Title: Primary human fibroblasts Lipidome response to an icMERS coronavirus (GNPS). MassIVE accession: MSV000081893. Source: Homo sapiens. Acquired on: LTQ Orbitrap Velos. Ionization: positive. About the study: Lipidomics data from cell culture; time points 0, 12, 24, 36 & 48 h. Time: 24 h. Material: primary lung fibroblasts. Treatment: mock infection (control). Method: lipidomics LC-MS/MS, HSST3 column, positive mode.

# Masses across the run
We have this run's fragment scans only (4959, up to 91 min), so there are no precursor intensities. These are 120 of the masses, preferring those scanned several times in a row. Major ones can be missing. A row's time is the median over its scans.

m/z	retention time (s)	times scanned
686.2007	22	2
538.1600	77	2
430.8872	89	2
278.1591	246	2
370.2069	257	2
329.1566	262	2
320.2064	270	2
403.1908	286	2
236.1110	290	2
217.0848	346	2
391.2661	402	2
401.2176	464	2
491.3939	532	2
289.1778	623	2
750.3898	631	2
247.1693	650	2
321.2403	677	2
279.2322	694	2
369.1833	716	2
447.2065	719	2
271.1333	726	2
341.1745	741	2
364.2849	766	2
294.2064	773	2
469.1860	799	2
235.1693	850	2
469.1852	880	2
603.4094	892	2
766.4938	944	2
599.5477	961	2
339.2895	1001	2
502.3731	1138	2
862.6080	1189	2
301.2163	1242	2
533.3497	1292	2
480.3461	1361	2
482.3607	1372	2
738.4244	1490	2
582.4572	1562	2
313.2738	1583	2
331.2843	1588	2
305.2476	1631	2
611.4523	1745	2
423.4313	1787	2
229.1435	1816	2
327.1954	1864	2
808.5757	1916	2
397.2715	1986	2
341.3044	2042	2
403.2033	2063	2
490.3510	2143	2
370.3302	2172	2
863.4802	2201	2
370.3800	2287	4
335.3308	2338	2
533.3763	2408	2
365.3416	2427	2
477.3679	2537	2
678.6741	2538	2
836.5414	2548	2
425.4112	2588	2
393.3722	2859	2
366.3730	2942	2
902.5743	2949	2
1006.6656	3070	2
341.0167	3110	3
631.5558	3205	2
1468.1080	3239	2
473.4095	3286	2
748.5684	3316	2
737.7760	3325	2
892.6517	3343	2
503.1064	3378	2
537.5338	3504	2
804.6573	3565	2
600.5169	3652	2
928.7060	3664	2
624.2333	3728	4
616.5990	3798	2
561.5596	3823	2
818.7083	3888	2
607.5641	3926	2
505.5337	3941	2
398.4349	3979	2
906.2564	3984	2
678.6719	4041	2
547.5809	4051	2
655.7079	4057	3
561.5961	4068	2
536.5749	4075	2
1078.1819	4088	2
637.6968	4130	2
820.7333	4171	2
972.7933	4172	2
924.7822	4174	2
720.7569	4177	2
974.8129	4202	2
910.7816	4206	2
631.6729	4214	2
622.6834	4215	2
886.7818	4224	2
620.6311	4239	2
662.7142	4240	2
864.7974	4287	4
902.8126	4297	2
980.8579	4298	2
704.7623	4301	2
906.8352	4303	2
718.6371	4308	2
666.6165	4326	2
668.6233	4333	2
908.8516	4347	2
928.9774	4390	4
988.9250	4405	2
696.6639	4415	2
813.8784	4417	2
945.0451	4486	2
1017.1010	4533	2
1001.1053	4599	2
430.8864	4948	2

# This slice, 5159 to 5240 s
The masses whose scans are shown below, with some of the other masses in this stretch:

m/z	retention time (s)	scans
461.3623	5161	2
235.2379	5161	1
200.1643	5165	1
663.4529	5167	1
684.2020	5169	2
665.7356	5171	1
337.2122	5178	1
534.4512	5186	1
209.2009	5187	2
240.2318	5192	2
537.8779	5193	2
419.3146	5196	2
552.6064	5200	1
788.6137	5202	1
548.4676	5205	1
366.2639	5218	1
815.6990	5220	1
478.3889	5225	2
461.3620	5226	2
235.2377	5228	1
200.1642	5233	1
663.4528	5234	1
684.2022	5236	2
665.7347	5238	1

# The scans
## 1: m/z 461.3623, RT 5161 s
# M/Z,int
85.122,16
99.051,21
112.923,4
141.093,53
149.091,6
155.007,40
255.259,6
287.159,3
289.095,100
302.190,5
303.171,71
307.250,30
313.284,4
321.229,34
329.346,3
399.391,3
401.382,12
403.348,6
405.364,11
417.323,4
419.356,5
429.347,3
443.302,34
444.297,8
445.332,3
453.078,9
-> Best ion formula, uncertain: C29H49O4+. A better scan would help confirm this. Much of the strong signal is not assigned to this ion.

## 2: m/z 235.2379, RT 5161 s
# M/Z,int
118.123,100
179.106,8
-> Ion formula C12H31N2O2+; adduct and structure open.
Fragment ions:
  118.123 = C6H16NO+

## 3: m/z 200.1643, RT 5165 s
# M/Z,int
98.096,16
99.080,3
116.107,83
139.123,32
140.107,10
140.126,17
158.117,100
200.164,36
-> Likely formula C11H21NO2 ([M+H]+, ion C11H22NO2+).
Fragment ions:
  98.096 = C6H12N+
  116.107 = C6H14NO+ loss of C5H8O
  140.107 = C8H14NO+ loss of C3H8O
  158.117 = C8H16NO2+ loss of C3H6
  200.164 = C11H22NO2+ (precursor)

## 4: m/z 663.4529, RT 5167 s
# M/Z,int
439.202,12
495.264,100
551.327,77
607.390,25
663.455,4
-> [M+H]+ of C42H63O4P; probably Tris(2,4-di-tert-butylphenyl)phosphate, CC(C)(C)c1ccc(OP(=O)(Oc2ccc(C(C)(C)C)cc2C(C)(C)C)Oc2ccc(C(C)(C)C)cc2C(C)(C)C)c(C(C)(C)C)c1 or a near isomer. Likely class: Organic phosphoric acids and derivatives.
Candidates for C42H63O4P [M+H]+, with the chance of each:
  Tris(2,4-di-tert-butylphenyl)phosphate, CC(C)(C)c1ccc(OP(=O)(Oc2ccc(C(C)(C)C)cc2C(C)(C)C)Oc2ccc(C(C)(C)C)cc2C(C)(C)C)c(C(C)(C)C)c1 (0.49)
  tris(3,5-ditert-butylphenyl) phosphate, CC(C)(C)c1cc(OP(=O)(Oc2cc(C(C)(C)C)cc(C(C)(C)C)c2)Oc2cc(C(C)(C)C)cc(C(C)(C)C)c2)cc(C(C)(C)C)c1 (0.04)
  other (0.47)
Fragment ions:
  439.202 = C26H32O4P+
  495.264 = C30H40O4P+
  551.327 = C34H48O4P+
  607.390 = C38H56O4P+ loss of C4H8
  663.455 = C42H64O4P+ (precursor)

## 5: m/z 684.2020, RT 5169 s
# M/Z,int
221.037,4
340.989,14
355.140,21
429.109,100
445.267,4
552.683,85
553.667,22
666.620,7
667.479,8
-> Reads as siloxane background ion. A better scan would help confirm this.

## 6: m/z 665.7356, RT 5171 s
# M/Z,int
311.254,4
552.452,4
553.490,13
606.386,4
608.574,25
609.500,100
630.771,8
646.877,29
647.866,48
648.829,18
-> Reads as inorganic or metal-containing ion. A better scan would help confirm this.

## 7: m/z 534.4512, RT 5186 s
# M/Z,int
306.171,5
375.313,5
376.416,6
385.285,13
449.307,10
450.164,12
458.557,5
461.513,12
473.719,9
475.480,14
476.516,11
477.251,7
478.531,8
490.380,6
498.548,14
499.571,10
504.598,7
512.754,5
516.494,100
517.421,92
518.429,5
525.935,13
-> Best ion formula, uncertain: C33H60NO4+. A better scan would help confirm this.

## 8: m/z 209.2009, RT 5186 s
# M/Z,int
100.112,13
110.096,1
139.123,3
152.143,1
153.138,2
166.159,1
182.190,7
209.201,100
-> Likely formula C13H24N2 ([M+H]+, ion C13H25N2+).
Fragment ions:
  100.112 = C6H14N+
  110.096 = C7H12N+ loss of C6H13N
  139.123 = C8H15N2+ loss of C5H10
  152.143 = C10H18N+ loss of C3H7N
  153.138 = C9H17N2+ loss of C4H8
  166.159 = C11H20N+ loss of C2H5N
  182.190 = C12H24N+ loss of HCN
  209.201 = C13H25N2+ (precursor)

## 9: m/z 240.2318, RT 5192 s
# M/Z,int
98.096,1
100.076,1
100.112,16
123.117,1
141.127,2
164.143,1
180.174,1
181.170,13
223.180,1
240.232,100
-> Best ion formula, uncertain: C15H30NO+.
Fragment ions:
  100.112 = C6H14N+
  123.117 = C9H15+
  141.127 = C9H17O+ loss of C6H13N
  240.232 = C15H30NO+ (precursor)

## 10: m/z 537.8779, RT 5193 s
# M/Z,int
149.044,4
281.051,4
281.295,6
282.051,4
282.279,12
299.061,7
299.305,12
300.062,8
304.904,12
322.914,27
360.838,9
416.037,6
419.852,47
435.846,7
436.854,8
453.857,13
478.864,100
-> Reads as inorganic or metal-containing ion.

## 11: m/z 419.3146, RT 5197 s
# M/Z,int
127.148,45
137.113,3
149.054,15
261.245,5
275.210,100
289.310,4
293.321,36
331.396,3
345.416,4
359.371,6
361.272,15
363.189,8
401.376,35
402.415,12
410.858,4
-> Best ion formula, uncertain: C26H43O4+. A better scan would help confirm this. Much of the strong signal is not assigned to this ion.

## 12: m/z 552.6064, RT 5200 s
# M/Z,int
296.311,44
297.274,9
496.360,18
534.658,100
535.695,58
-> Best ion formula, uncertain: C37H78NO+. A better scan would help confirm this.

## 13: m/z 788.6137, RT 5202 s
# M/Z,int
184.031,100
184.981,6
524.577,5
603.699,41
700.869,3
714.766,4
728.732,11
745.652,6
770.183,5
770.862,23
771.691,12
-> Tentatively the lipid PC 36:1 (C44H86NO8P, [M+H]+).
Fragment ions:
  524.577 = C35H74NO+

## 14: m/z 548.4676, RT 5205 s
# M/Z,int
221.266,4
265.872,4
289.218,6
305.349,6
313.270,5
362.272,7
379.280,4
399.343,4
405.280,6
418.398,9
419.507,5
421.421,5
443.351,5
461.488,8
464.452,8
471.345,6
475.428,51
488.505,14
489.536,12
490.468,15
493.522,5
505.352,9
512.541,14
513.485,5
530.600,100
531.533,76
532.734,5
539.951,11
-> Best ion formula, uncertain: C34H62NO4+. A better scan would help confirm this.

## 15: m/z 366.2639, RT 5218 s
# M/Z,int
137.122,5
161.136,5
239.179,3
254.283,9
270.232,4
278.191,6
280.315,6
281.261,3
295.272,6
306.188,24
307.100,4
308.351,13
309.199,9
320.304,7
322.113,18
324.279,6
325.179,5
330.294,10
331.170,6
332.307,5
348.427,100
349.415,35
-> Best ion formula, uncertain: C21H36NO4+. A better scan would help confirm this. Much of the strong signal is not assigned to this ion.

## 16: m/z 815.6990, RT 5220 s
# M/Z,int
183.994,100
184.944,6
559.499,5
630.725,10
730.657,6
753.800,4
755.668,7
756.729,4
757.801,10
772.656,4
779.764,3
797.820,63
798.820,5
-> Best ion formula, uncertain: C47H96N2O6P+. A better scan would help confirm this.

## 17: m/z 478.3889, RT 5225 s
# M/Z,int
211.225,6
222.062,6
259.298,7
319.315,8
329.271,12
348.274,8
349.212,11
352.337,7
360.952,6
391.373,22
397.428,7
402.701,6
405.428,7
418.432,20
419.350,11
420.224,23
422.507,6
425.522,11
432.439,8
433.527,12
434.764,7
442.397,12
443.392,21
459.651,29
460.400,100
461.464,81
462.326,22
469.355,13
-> Best ion formula, uncertain: C29H52NO4+. A better scan would help confirm this.

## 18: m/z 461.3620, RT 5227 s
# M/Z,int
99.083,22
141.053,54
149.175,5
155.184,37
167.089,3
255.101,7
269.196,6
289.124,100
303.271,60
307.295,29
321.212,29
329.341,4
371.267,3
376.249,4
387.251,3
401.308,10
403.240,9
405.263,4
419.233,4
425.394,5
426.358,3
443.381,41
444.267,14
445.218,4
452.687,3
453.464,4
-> Ion formula C29H49O4+; adduct and structure open. A better scan would help confirm this. Much of the strong signal is not assigned to this ion.

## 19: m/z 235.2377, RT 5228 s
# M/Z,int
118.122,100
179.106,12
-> Ion formula C12H31N2O2+; adduct and structure open.
Fragment ions:
  118.122 = C6H16NO+

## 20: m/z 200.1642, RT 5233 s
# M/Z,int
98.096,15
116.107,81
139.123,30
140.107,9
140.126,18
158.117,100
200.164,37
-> Likely formula C11H21NO2 ([M+H]+, ion C11H22NO2+).
Fragment ions:
  98.096 = C6H12N+
  116.107 = C6H14NO+ loss of C5H8O
  140.107 = C8H14NO+ loss of C3H8O
  158.117 = C8H16NO2+ loss of C3H6
  200.164 = C11H22NO2+ (precursor)

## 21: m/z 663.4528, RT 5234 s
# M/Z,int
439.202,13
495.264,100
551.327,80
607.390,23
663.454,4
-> [M+H]+ of C42H63O4P; probably Tris(2,4-di-tert-butylphenyl)phosphate, CC(C)(C)c1ccc(OP(=O)(Oc2ccc(C(C)(C)C)cc2C(C)(C)C)Oc2ccc(C(C)(C)C)cc2C(C)(C)C)c(C(C)(C)C)c1 or a near isomer. Likely class: Organic phosphoric acids and derivatives.
Candidates for C42H63O4P [M+H]+, with the chance of each:
  Tris(2,4-di-tert-butylphenyl)phosphate, CC(C)(C)c1ccc(OP(=O)(Oc2ccc(C(C)(C)C)cc2C(C)(C)C)Oc2ccc(C(C)(C)C)cc2C(C)(C)C)c(C(C)(C)C)c1 (0.49)
  tris(3,5-ditert-butylphenyl) phosphate, CC(C)(C)c1cc(OP(=O)(Oc2cc(C(C)(C)C)cc(C(C)(C)C)c2)Oc2cc(C(C)(C)C)cc(C(C)(C)C)c2)cc(C(C)(C)C)c1 (0.04)
  other (0.47)
Fragment ions:
  439.202 = C26H32O4P+
  495.264 = C30H40O4P+
  551.327 = C34H48O4P+
  607.390 = C38H56O4P+ loss of C4H8
  663.454 = C42H64O4P+ (precursor)

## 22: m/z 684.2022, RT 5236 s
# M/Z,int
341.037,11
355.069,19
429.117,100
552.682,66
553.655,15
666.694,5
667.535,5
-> Reads as siloxane background ion. A better scan would help confirm this.

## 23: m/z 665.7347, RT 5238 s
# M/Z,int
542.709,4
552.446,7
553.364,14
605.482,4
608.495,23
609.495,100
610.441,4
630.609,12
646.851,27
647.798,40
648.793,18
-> Reads as inorganic or metal-containing ion. A better scan would help confirm this.

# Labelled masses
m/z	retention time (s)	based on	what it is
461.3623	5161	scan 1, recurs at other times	tentatively C29H49O4+ (the spectrum may be mixed) (perhaps background, or a peak's tail)
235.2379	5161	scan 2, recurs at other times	C12H31N2O2+ (perhaps background, or a peak's tail)
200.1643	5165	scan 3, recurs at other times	probably C11H21NO2 [M+H]+ (perhaps background, or a peak's tail)
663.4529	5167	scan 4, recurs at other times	likely Tris(2,4-di-tert-butylphenyl)phosphate or an isomer, C42H63O4P [M+H]+, usually a lab contaminant (perhaps background, or a peak's tail)
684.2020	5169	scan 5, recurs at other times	probably a siloxane background ion (perhaps background, or a peak's tail)
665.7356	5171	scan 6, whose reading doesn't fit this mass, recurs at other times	unlabelled (perhaps background, or a peak's tail)
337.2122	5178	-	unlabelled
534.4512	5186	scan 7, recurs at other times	tentatively C33H60NO4+ (perhaps background, or a peak's tail)
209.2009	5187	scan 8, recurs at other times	probably C13H24N2 [M+H]+ (perhaps background, or a peak's tail)
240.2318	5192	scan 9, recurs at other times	tentatively C15H30NO+ (perhaps background, or a peak's tail)
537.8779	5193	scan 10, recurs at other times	probably an inorganic or metal-containing ion (perhaps background, or a peak's tail)
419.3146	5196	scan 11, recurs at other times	tentatively C26H43O4+ (the spectrum may be mixed) (perhaps background, or a peak's tail)
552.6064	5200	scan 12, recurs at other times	tentatively C37H78NO+ (perhaps background, or a peak's tail)
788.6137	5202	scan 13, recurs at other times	tentatively PC 36:1, C44H86NO8P [M+H]+ (perhaps background, or a peak's tail)
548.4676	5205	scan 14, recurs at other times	tentatively C34H62NO4+ (perhaps background, or a peak's tail)
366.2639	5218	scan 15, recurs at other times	tentatively C21H36NO4+ (the spectrum may be mixed) (perhaps background, or a peak's tail)
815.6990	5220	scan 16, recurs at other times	tentatively C47H96N2O6P+ (perhaps background, or a peak's tail)
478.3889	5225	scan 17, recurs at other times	tentatively C29H52NO4+ (perhaps background, or a peak's tail)
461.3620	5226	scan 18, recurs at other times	probably C29H49O4+ (the spectrum may be mixed) (perhaps background, or a peak's tail)
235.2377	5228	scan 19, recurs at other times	C12H31N2O2+ (perhaps background, or a peak's tail)
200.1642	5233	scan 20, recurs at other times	probably C11H21NO2 [M+H]+ (perhaps background, or a peak's tail)
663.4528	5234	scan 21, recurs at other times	likely Tris(2,4-di-tert-butylphenyl)phosphate or an isomer, C42H63O4P [M+H]+, usually a lab contaminant (perhaps background, or a peak's tail)
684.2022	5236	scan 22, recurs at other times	probably a siloxane background ion (perhaps background, or a peak's tail)
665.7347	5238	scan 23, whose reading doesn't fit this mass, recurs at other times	unlabelled (perhaps background, or a peak's tail)